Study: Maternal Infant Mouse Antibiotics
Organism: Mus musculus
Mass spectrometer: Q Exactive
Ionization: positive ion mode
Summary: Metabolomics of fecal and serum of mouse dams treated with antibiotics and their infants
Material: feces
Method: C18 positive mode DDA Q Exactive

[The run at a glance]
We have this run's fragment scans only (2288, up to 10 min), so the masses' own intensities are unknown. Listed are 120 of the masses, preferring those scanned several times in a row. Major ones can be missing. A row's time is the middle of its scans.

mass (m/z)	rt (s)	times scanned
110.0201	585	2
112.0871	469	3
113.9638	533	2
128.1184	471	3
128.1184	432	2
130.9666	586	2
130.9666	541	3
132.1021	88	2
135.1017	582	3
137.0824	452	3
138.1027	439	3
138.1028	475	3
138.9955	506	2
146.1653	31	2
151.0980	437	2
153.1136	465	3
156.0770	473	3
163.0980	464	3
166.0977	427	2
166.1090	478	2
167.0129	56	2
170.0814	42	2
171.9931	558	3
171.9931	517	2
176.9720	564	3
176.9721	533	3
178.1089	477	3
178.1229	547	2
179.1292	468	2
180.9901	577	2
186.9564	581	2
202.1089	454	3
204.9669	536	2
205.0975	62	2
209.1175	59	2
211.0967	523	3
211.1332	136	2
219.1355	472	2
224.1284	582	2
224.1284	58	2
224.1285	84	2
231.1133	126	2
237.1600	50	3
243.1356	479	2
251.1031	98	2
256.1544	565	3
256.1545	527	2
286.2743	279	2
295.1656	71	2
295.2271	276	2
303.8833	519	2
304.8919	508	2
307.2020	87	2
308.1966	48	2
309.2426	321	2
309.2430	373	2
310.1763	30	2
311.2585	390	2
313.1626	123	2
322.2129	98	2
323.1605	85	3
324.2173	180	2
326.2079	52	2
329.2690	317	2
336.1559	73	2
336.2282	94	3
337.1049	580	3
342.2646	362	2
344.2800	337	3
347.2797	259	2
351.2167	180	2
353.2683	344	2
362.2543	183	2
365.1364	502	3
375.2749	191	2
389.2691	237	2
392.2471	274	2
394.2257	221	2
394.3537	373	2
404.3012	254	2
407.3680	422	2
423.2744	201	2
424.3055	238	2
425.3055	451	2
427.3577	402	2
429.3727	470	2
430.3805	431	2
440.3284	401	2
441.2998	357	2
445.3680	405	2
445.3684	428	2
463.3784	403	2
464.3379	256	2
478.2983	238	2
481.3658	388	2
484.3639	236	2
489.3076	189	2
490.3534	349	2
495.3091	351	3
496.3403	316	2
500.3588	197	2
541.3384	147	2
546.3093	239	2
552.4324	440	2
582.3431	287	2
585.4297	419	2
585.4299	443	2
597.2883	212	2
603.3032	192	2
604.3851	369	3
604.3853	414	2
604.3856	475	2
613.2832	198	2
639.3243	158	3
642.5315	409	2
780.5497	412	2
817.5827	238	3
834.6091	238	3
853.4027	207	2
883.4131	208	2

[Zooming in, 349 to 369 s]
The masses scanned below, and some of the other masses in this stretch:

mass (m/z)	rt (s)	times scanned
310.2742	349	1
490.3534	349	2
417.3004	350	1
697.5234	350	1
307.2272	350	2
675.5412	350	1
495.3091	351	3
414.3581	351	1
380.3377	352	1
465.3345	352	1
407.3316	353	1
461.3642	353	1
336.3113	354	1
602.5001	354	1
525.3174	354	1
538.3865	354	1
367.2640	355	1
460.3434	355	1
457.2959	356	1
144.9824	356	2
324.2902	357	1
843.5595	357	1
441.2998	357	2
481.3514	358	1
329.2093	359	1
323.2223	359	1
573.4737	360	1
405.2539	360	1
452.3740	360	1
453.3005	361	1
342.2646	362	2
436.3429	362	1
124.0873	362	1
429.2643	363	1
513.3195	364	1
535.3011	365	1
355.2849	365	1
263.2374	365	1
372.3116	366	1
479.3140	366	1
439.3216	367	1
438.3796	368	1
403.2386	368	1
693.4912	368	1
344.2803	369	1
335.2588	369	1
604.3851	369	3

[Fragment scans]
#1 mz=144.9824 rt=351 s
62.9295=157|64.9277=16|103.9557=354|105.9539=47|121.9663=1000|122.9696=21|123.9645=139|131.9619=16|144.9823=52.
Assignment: Reads as inorganic or metal-containing ion. Confidence 0.80.

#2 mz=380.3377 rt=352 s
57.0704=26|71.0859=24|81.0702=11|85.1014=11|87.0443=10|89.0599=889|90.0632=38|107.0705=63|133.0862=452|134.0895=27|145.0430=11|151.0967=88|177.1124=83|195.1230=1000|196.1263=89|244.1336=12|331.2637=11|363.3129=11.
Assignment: [M+NH4]+ of C20H42O5; a weak lead is 3,6,9,12-Tetraoxatetracosan-1-ol, CCCCCCCCCCCCOCCOCCOCCOCCO or something close to it. Confidence 0.69.
Annotated peaks: 107.0705 C4H11O3+ | 151.0967 C6H15O4+ | 195.1230 C8H19O5+

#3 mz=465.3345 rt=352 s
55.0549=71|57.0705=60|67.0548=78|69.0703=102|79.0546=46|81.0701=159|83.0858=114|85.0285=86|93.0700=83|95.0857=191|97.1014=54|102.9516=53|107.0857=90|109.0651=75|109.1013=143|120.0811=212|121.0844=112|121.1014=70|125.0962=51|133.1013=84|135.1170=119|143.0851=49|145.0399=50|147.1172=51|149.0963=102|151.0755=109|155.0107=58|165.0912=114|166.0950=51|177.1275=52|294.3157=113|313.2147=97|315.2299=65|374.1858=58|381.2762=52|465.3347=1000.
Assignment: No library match. No formula scored well. Fragments with one fitting formula: 165.0912 C10H13O2+, 151.0755 C9H11O2+, 149.0963 C10H13O+, 147.1172 C11H15+, 125.0962 C8H13O+, 120.0811 C8H10N+, 109.1013 C8H13+, 109.0651 C7H9O+, 107.0857 C8H11+, 97.1014 C7H13+, 95.0857 C7H11+, 93.0700 C7H9+, 85.0285 C4H5O2+, 83.0858 C6H11+, 81.0701 C6H9+, 79.0546 C6H7+, 69.0703 C5H9+, 67.0548 C5H7+, 57.0705 C4H9+.

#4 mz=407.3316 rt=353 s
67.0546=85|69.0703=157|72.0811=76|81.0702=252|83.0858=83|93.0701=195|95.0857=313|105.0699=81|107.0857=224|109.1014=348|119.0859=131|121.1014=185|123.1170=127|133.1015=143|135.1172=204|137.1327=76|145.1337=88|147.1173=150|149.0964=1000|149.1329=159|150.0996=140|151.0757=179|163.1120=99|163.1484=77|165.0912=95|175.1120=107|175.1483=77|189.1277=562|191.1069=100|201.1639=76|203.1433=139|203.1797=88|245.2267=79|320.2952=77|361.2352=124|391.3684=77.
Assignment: Best ion formula, uncertain: C29H43O+. Another ion of the same compound would help confirm this. Confidence 0.75.
Annotated peaks: 67.0546 C5H7+ | 69.0703 C5H9+ | 81.0702 C6H9+ | 83.0858 C6H11+ | 93.0701 C7H9+ | 95.0857 C7H11+ | 105.0699 C8H9+ | 107.0857 C8H11+ | 109.1014 C8H13+ | 119.0859 C9H11+ | 123.1170 C9H15+ | 137.1327 C10H17+ | 147.1173 C11H15+ | 149.0964 C10H13O+ | 149.1329 C11H17+ | 163.1120 C11H15O+ | 163.1484 C12H19+ | 175.1120 C12H15O+ | 175.1483 C13H19+ | 189.1277 C13H17O+ | 201.1639 C15H21+ | 203.1433 C14H19O+ | 203.1797 C15H23+ | 245.2267 C18H29+

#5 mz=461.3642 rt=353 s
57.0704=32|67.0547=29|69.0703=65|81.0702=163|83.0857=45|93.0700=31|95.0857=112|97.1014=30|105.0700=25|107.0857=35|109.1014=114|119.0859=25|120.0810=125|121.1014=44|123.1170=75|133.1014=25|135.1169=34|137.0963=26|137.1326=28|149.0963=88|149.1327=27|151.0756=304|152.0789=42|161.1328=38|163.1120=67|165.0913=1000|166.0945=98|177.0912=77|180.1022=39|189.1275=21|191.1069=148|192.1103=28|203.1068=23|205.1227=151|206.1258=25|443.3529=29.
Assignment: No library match. Candidate ion formulas, none certain: C29H49O4+ 0.70. If C29H49O4+: assigned ions: 205.1227 C13H17O2+, 191.1069 C12H15O2+, 177.0912 C11H13O2+, 165.0913 C10H13O2+, 163.1120 C11H15O+, 151.0756 C9H11O2+, 149.0963 C10H13O+, 123.1170 C9H15+, 109.1014 C8H13+, 95.0857 C7H11+, 83.0857 C6H11+, 81.0702 C6H9+, 69.0703 C5H9+.

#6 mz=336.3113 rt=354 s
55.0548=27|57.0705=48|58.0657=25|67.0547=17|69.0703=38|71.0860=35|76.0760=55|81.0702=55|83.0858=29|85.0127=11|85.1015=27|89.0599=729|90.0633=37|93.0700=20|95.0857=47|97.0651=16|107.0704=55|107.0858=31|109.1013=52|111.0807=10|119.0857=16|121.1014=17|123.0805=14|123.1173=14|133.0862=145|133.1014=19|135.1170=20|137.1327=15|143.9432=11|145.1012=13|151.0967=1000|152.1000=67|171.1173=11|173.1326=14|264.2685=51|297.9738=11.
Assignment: [M+NH4]+ of C18H38O4; probably Triethylene Glycol Monododecyl Ether, CCCCCCCCCCCCOCCOCCOCCO or a near isomer. Confidence 0.81.
Annotated peaks: 57.0705 C4H9+ | 81.0702 C6H9+ | 95.0857 C7H11+ | 107.0704 C4H11O3+ | 109.1013 C8H13+ | 151.0967 C6H15O4+ | 264.2685 C18H34N+
Possible structures for C18H38O4 [M+NH4]+ (probability): Triethylene Glycol Monododecyl Ether, CCCCCCCCCCCCOCCOCCOCCO 0.50 | none of these 0.50

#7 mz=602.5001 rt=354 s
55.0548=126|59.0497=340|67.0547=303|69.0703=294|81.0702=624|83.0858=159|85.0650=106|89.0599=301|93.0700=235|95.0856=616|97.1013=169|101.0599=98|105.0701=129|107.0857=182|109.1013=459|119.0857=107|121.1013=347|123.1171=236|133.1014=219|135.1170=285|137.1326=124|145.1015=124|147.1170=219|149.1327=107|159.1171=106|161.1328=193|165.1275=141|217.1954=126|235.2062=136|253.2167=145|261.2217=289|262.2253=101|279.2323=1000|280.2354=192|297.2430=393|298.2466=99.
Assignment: Ion formula C34H68NO7+; adduct and structure open. Confidence 0.94.
Annotated peaks: 55.0548 C4H7+ | 59.0497 C3H7O+ | 67.0547 C5H7+ | 69.0703 C5H9+ | 81.0702 C6H9+ | 83.0858 C6H11+ | 85.0650 C5H9O+ | 93.0700 C7H9+ | 95.0856 C7H11+ | 97.1013 C7H13+ | 101.0599 C5H9O2+ | 105.0701 C8H9+ | 107.0857 C8H11+ | 109.1013 C8H13+ | 119.0857 C9H11+ | 123.1171 C9H15+ | 137.1326 C10H17+ | 145.1015 C11H13+ | 147.1170 C11H15+ | 149.1327 C11H17+ | 159.1171 C12H15+ | 161.1328 C12H17+ | 165.1275 C11H17O+ | 217.1954 C16H25+ | 235.2062 C16H27O+ | 253.2167 C16H29O2+ | 261.2217 C18H29O+ | 279.2323 C18H31O2+ | 297.2430 C18H33O3+

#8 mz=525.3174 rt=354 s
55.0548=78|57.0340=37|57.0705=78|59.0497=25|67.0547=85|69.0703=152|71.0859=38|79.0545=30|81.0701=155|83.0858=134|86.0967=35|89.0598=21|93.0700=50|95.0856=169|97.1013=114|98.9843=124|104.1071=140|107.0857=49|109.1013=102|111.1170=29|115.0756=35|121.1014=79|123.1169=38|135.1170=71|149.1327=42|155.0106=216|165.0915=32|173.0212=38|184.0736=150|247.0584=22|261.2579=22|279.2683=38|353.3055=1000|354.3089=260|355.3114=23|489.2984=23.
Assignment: Tentatively the lipid LPG 19:1 (C25H49O9P, [M+H]+). Confidence 0.58.
Annotated peaks: 55.0548 C4H7+ | 57.0705 C4H9+ | 67.0547 C5H7+ | 69.0703 C5H9+ | 81.0701 C6H9+ | 83.0858 C6H11+ | 93.0700 C7H9+ | 95.0856 C7H11+ | 97.1013 C7H13+ | 98.9843 H4O4P+ | 107.0857 C8H11+ | 109.1013 C8H13+ | 149.1327 C11H17+ | 155.0106 C3H8O5P+ | 353.3055 C22H41O3+

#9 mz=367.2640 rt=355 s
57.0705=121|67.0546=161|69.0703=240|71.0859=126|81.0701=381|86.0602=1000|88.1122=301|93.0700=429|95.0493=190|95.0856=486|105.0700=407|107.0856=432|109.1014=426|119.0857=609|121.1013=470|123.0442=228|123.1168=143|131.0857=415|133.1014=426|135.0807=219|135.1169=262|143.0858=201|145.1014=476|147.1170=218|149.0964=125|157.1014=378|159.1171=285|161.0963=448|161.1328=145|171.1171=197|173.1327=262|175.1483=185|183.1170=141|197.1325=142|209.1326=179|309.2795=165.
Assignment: Ion formula C25H35O2+; adduct and structure open. Confidence 0.99. Likely class: Prenol lipids.
Annotated peaks: 57.0705 C4H9+ | 67.0546 C5H7+ | 69.0703 C5H9+ | 71.0859 C5H11+ | 81.0701 C6H9+ | 93.0700 C7H9+ | 95.0493 C6H7O+ | 95.0856 C7H11+ | 105.0700 C8H9+ | 107.0856 C8H11+ | 109.1014 C8H13+ | 119.0857 C9H11+ | 123.0442 C7H7O2+ | 123.1168 C9H15+ | 131.0857 C10H11+ | 135.0807 C9H11O+ | 143.0858 C11H11+ | 145.1014 C11H13+ | 147.1170 C11H15+ | 149.0964 C10H13O+ | 157.1014 C12H13+ | 159.1171 C12H15+ | 161.0963 C11H13O+ | 161.1328 C12H17+ | 171.1171 C13H15+ | 173.1327 C13H17+ | 175.1483 C13H19+ | 183.1170 C14H15+ | 197.1325 C15H17+ | 209.1326 C16H17+
Possible structures (probability): CC(C=O)=CC=CC=C(C)C=CC=C(C)C=CC1C(C)=CC(O)CC1(C)C as [M+H]+ 0.19 | CC(C=O)=CC=CC=C(C)C=CC=C(C)C=CC1(O)C(C)(C)CCCC1(C)O as [M+H-H2O]+ 0.08 | none of these 0.73

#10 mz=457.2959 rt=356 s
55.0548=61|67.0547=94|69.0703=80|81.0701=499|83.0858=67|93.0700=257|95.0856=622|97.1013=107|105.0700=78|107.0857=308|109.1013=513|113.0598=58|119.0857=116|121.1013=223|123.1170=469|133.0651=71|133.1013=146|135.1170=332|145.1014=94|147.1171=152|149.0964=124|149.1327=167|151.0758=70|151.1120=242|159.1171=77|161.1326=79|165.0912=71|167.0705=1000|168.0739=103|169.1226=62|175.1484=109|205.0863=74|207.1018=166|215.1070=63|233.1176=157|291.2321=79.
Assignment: Best ion formula, uncertain: C28H41O5+. Confidence 0.78.
Annotated peaks: 55.0548 C4H7+ | 67.0547 C5H7+ | 69.0703 C5H9+ | 81.0701 C6H9+ | 83.0858 C6H11+ | 93.0700 C7H9+ | 95.0856 C7H11+ | 97.1013 C7H13+ | 105.0700 C8H9+ | 107.0857 C8H11+ | 109.1013 C8H13+ | 113.0598 C6H9O2+ | 119.0857 C9H11+ | 123.1170 C9H15+ | 133.0651 C9H9O+ | 145.1014 C11H13+ | 147.1171 C11H15+ | 149.0964 C10H13O+ | 149.1327 C11H17+ | 151.0758 C9H11O2+ | 151.1120 C10H15O+ | 159.1171 C12H15+ | 161.1326 C12H17+ | 165.0912 C10H13O2+ | 167.0705 C9H11O3+ | 169.1226 C10H17O2+ | 175.1484 C13H19+ | 205.0863 C12H13O3+ | 207.1018 C12H15O3+ | 215.1070 C14H15O2+ | 233.1176 C14H17O3+ | 291.2321 C19H31O2+

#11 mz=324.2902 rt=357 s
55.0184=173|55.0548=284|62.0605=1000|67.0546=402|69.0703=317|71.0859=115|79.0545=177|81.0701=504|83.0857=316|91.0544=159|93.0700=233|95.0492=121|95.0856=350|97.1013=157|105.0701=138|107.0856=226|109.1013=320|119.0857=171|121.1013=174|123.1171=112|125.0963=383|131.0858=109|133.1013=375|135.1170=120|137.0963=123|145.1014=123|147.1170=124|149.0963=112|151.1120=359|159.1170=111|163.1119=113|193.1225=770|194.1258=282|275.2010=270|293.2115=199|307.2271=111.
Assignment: Fragments are those of a N-acylethanolamine. Mass fits NAE 18:2, C20H37NO2, as [M+H]+.
Annotated peaks: 55.0184 C3H3O+ | 55.0548 C4H7+ | 62.0605 C2H8NO+ | 67.0546 C5H7+ | 69.0703 C5H9+ | 71.0859 C5H11+ | 79.0545 C6H7+ | 81.0701 C6H9+ | 83.0857 C6H11+ | 91.0544 C7H7+ | 93.0700 C7H9+ | 95.0492 C6H7O+ | 95.0856 C7H11+ | 97.1013 C7H13+ | 105.0701 C8H9+ | 107.0856 C8H11+ | 109.1013 C8H13+ | 119.0857 C9H11+ | 123.1171 C9H15+ | 125.0963 C8H13O+ | 131.0858 C10H11+ | 137.0963 C9H13O+ | 145.1014 C11H13+ | 147.1170 C11H15+ | 149.0963 C10H13O+ | 151.1120 C10H15O+ | 159.1170 C12H15+ | 163.1119 C11H15O+

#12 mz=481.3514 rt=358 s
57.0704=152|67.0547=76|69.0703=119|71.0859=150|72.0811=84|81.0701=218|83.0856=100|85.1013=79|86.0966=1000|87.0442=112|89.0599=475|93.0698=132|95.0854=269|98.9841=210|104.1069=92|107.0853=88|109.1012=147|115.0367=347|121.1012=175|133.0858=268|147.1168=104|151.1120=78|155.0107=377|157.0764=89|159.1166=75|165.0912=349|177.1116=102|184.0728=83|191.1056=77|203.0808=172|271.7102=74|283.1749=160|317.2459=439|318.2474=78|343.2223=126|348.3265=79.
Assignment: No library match. No formula scored well. Fragments with one fitting formula: 165.0912 C10H13O2+, 159.1166 C12H15+, 157.0764 C10H9N2+, 151.1120 C10H15O+, 147.1168 C11H15+, 109.1012 C8H13+, 107.0853 C8H11+, 104.1069 C5H14NO+, 95.0854 C7H11+, 93.0698 C7H9+, 89.0599 C4H9O2+, 87.0442 C4H7O2+, 86.0966 C5H12N+, 85.1013 C6H13+, 83.0856 C6H11+, 81.0701 C6H9+, 72.0811 C4H10N+, 71.0859 C5H11+, 69.0703 C5H9+, 67.0547 C5H7+, 57.0704 C4H9+.

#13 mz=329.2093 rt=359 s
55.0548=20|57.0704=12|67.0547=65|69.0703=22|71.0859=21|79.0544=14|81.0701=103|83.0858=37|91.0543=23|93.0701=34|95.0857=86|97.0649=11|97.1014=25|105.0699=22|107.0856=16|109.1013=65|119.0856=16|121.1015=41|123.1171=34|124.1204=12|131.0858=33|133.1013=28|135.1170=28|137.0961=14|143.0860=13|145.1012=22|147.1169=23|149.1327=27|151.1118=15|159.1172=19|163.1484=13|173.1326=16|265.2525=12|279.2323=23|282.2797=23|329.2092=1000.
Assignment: Ion formula C19H30NaO3+; adduct and structure open. Another ion of the same compound would help confirm this. Confidence 0.95.
Annotated peaks: 55.0548 C4H7+ | 57.0704 C4H9+ | 67.0547 C5H7+ | 69.0703 C5H9+ | 71.0859 C5H11+ | 79.0544 C6H7+ | 81.0701 C6H9+ | 83.0858 C6H11+ | 91.0543 C7H7+ | 93.0701 C7H9+ | 95.0857 C7H11+ | 97.0649 C6H9O+ | 97.1014 C7H13+ | 105.0699 C8H9+ | 107.0856 C8H11+ | 109.1013 C8H13+ | 119.0856 C9H11+ | 123.1171 C9H15+ | 131.0858 C10H11+ | 137.0961 C9H13O+ | 143.0860 C11H11+ | 145.1012 C11H13+ | 147.1169 C11H15+ | 149.1327 C11H17+ | 151.1118 C10H15O+ | 159.1172 C12H15+ | 163.1484 C12H19+ | 173.1326 C13H17+ | 329.2092 C19H30NaO3+ precursor

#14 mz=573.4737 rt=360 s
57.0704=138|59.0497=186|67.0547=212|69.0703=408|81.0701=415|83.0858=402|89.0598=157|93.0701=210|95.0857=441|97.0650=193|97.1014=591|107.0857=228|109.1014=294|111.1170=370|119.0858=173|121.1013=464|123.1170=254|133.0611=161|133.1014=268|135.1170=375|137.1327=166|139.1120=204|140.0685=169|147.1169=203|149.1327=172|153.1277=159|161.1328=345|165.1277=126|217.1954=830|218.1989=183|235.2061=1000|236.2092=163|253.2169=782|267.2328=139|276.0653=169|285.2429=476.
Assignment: Best ion formula, uncertain: C33H65O7+. Confidence 0.78.
Annotated peaks: 57.0704 C4H9+ | 59.0497 C3H7O+ | 67.0547 C5H7+ | 69.0703 C5H9+ | 81.0701 C6H9+ | 83.0858 C6H11+ | 93.0701 C7H9+ | 95.0857 C7H11+ | 97.0650 C6H9O+ | 97.1014 C7H13+ | 107.0857 C8H11+ | 109.1014 C8H13+ | 111.1170 C8H15+ | 119.0858 C9H11+ | 123.1170 C9H15+ | 137.1327 C10H17+ | 139.1120 C9H15O+ | 147.1169 C11H15+ | 149.1327 C11H17+ | 153.1277 C10H17O+ | 161.1328 C12H17+ | 165.1277 C11H17O+ | 217.1954 C16H25+ | 235.2061 C16H27O+ | 253.2169 C16H29O2+ | 267.2328 C17H31O2+ | 285.2429 C17H33O3+

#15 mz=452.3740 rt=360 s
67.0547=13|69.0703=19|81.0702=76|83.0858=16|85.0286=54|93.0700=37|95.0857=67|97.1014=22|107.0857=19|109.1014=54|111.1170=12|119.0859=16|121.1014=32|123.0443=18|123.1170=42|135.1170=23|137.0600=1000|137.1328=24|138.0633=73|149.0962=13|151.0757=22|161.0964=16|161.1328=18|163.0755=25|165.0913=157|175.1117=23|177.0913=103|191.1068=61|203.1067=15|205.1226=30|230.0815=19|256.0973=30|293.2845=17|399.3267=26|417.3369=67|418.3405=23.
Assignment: C27H50NO4+; most likely C27H46O4 as [M+NH4]+. No structure assigned. Confidence 0.96.
Annotated peaks: 81.0702 C6H9+ | 85.0286 C4H5O2+ | 95.0857 C7H11+ | 109.1014 C8H13+ | 123.1170 C9H15+ | 137.0600 C8H9O2+ | 165.0913 C10H13O2+ | 177.0913 C11H13O2+ | 191.1068 C12H15O2+ | 417.3369 C27H45O3+

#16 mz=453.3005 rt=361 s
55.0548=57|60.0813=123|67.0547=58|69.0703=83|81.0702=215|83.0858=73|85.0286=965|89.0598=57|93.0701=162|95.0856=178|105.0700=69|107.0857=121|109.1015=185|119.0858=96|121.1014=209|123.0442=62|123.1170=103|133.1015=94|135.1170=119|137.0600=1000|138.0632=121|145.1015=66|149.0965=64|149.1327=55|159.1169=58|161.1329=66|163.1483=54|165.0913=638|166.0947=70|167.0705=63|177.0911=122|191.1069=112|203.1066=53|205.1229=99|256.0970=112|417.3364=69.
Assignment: Best ion formula, uncertain: C29H41O4+. Confidence 0.52.
Annotated peaks: 55.0548 C4H7+ | 67.0547 C5H7+ | 69.0703 C5H9+ | 81.0702 C6H9+ | 83.0858 C6H11+ | 85.0286 C4H5O2+ | 93.0701 C7H9+ | 95.0856 C7H11+ | 105.0700 C8H9+ | 107.0857 C8H11+ | 109.1015 C8H13+ | 119.0858 C9H11+ | 123.0442 C7H7O2+ | 123.1170 C9H15+ | 137.0600 C8H9O2+ | 145.1015 C11H13+ | 149.0965 C10H13O+ | 149.1327 C11H17+ | 159.1169 C12H15+ | 161.1329 C12H17+ | 163.1483 C12H19+ | 165.0913 C10H13O2+ | 167.0705 C9H11O3+ | 177.0911 C11H13O2+ | 191.1069 C12H15O2+ | 203.1066 C13H15O2+ | 205.1229 C13H17O2+
Possible structures for C29H40O4 [M+H]+ (probability): dihydrocelastrol, Cc1c(O)c(O)cc2c1CC=C1C2(C)CCC2(C)C3CC(C)(C(=O)O)CCC3(C)CCC12C 0.48 | none of these 0.52

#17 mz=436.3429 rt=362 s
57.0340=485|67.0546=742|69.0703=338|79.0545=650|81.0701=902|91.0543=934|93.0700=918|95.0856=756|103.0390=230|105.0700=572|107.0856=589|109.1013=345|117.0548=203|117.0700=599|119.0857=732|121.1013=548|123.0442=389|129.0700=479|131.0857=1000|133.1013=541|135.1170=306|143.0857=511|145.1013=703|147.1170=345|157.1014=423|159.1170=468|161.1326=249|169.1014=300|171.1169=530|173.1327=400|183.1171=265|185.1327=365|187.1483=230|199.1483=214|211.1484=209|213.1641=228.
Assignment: Ion formula C26H46NO4+; adduct and structure open. Confidence 0.99.
Annotated peaks: 57.0340 C3H5O+ | 67.0546 C5H7+ | 69.0703 C5H9+ | 79.0545 C6H7+ | 81.0701 C6H9+ | 91.0543 C7H7+ | 93.0700 C7H9+ | 95.0856 C7H11+ | 103.0390 C4H7O3+ | 105.0700 C8H9+ | 107.0856 C8H11+ | 109.1013 C8H13+ | 117.0548 C5H9O3+ | 117.0700 C9H9+ | 119.0857 C9H11+ | 123.0442 C7H7O2+ | 129.0700 C10H9+ | 131.0857 C10H11+ | 143.0857 C11H11+ | 145.1013 C11H13+ | 147.1170 C11H15+ | 157.1014 C12H13+ | 159.1170 C12H15+ | 161.1326 C12H17+ | 169.1014 C13H13+ | 171.1169 C13H15+ | 173.1327 C13H17+ | 183.1171 C14H15+ | 185.1327 C14H17+ | 187.1483 C14H19+ | 199.1483 C15H19+ | 211.1484 C16H19+ | 213.1641 C16H21+

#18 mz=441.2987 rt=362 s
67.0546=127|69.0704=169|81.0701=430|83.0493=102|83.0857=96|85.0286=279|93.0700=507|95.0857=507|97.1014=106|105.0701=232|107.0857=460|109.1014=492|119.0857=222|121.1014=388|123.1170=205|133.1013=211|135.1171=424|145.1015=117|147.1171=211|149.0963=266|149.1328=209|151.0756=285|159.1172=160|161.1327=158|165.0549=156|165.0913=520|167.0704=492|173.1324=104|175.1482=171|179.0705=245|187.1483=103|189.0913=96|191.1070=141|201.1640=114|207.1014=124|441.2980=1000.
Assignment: Ion formula C28H41O4+; adduct and structure open. Confidence 0.99.
Annotated peaks: 67.0546 C5H7+ | 69.0704 C5H9+ | 81.0701 C6H9+ | 83.0493 C5H7O+ | 83.0857 C6H11+ | 85.0286 C4H5O2+ | 93.0700 C7H9+ | 95.0857 C7H11+ | 97.1014 C7H13+ | 105.0701 C8H9+ | 107.0857 C8H11+ | 109.1014 C8H13+ | 119.0857 C9H11+ | 123.1170 C9H15+ | 145.1015 C11H13+ | 147.1171 C11H15+ | 149.0963 C10H13O+ | 149.1328 C11H17+ | 151.0756 C9H11O2+ | 159.1172 C12H15+ | 161.1327 C12H17+ | 165.0549 C9H9O3+ | 165.0913 C10H13O2+ | 167.0704 C9H11O3+ | 173.1324 C13H17+ | 175.1482 C13H19+ | 179.0705 C10H11O3+ | 187.1483 C14H19+ | 189.0913 C12H13O2+ | 191.1070 C12H15O2+ | 201.1640 C15H21+ | 207.1014 C12H15O3+ | 441.2980 C28H41O4+ precursor

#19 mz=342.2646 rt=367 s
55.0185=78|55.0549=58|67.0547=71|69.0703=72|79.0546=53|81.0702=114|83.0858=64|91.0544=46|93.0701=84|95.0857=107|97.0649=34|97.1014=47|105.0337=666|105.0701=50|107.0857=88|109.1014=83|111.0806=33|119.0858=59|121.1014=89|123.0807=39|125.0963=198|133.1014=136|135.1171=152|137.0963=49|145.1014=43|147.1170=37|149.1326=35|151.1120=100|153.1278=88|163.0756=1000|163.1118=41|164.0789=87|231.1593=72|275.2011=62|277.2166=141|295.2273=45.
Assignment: Best ion formula, uncertain: C19H36NO4+. Confidence 0.85.
Annotated peaks: 55.0185 C3H3O+ | 55.0549 C4H7+ | 67.0547 C5H7+ | 69.0703 C5H9+ | 79.0546 C6H7+ | 81.0702 C6H9+ | 83.0858 C6H11+ | 91.0544 C7H7+ | 93.0701 C7H9+ | 95.0857 C7H11+ | 97.1014 C7H13+ | 105.0337 C7H5O+ | 105.0701 C8H9+ | 107.0857 C8H11+ | 109.1014 C8H13+ | 119.0858 C9H11+ | 125.0963 C8H13O+ | 137.0963 C9H13O+ | 145.1014 C11H13+ | 151.1120 C10H15O+ | 153.1278 C10H17O+ | 163.0756 C10H11O2+ | 163.1118 C11H15O+ | 231.1593 C12H23O4+ | 275.2011 C18H27O2+ | 277.2166 C18H29O2+ | 295.2273 C18H31O3+

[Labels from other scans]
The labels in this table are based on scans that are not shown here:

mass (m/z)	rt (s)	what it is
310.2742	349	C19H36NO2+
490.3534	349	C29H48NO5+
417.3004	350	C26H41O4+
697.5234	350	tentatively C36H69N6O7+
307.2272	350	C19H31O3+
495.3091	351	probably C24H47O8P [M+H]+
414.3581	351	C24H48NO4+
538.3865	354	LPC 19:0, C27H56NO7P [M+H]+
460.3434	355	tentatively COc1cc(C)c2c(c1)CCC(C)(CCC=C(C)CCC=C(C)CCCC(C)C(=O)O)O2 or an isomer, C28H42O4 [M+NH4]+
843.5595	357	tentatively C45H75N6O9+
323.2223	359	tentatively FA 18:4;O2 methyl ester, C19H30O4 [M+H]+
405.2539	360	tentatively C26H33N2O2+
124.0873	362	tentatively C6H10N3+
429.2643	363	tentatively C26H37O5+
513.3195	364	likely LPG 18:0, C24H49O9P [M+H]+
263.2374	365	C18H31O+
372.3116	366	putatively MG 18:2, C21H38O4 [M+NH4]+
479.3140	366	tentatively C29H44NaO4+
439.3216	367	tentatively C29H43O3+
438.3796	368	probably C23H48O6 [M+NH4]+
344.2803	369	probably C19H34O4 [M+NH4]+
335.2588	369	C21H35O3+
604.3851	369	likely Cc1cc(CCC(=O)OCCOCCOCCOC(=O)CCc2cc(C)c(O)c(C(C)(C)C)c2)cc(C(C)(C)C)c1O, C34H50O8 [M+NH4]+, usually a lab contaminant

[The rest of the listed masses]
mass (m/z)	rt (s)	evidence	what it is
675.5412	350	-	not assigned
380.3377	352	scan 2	tentatively 3,6,9,12-Tetraoxatetracosan-1-ol or an isomer, C20H42O5 [M+NH4]+, usually a lab contaminant
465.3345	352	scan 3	not assigned
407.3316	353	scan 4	tentatively C29H43O+
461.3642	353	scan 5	not assigned
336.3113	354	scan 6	likely Triethylene Glycol Monododecyl Ether or an isomer, C18H38O4 [M+NH4]+, usually a lab contaminant
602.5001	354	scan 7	C34H68NO7+
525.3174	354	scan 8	tentatively LPG 19:1, C25H49O9P [M+H]+
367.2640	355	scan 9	C25H35O2+
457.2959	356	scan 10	tentatively C28H41O5+
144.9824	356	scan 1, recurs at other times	probably an inorganic or metal-containing ion (perhaps background, or a peak's tail)
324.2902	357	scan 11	NAE 18:2, C20H37NO2 [M+H]+
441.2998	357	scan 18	C28H41O4+
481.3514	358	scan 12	not assigned
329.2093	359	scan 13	probably C19H30NaO3+
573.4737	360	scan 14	tentatively C33H65O7+
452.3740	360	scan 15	probably C27H46O4 [M+NH4]+
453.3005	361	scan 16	tentatively C29H41O4+
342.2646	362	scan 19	tentatively C19H36NO4+
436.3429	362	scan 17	C26H46NO4+
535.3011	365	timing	probably [M+Na]+ of the molecule that gives 513.3195 (likely LPG 18:0)
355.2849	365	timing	probably [M+H]+ of the molecule that gives 372.3116 (putatively MG 18:2)
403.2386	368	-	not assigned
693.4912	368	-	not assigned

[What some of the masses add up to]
- At 364 s, 2 masses probably come from one molecule, likely LPG 18:0 (C24H49O9P): 513.3195 [M+H]+ and 535.3011 [M+Na]+.
- At 366 s, 2 masses probably come from one molecule, putatively MG 18:2 (C21H38O4): 372.3116 [M+NH4]+ and 355.2849 [M+H]+.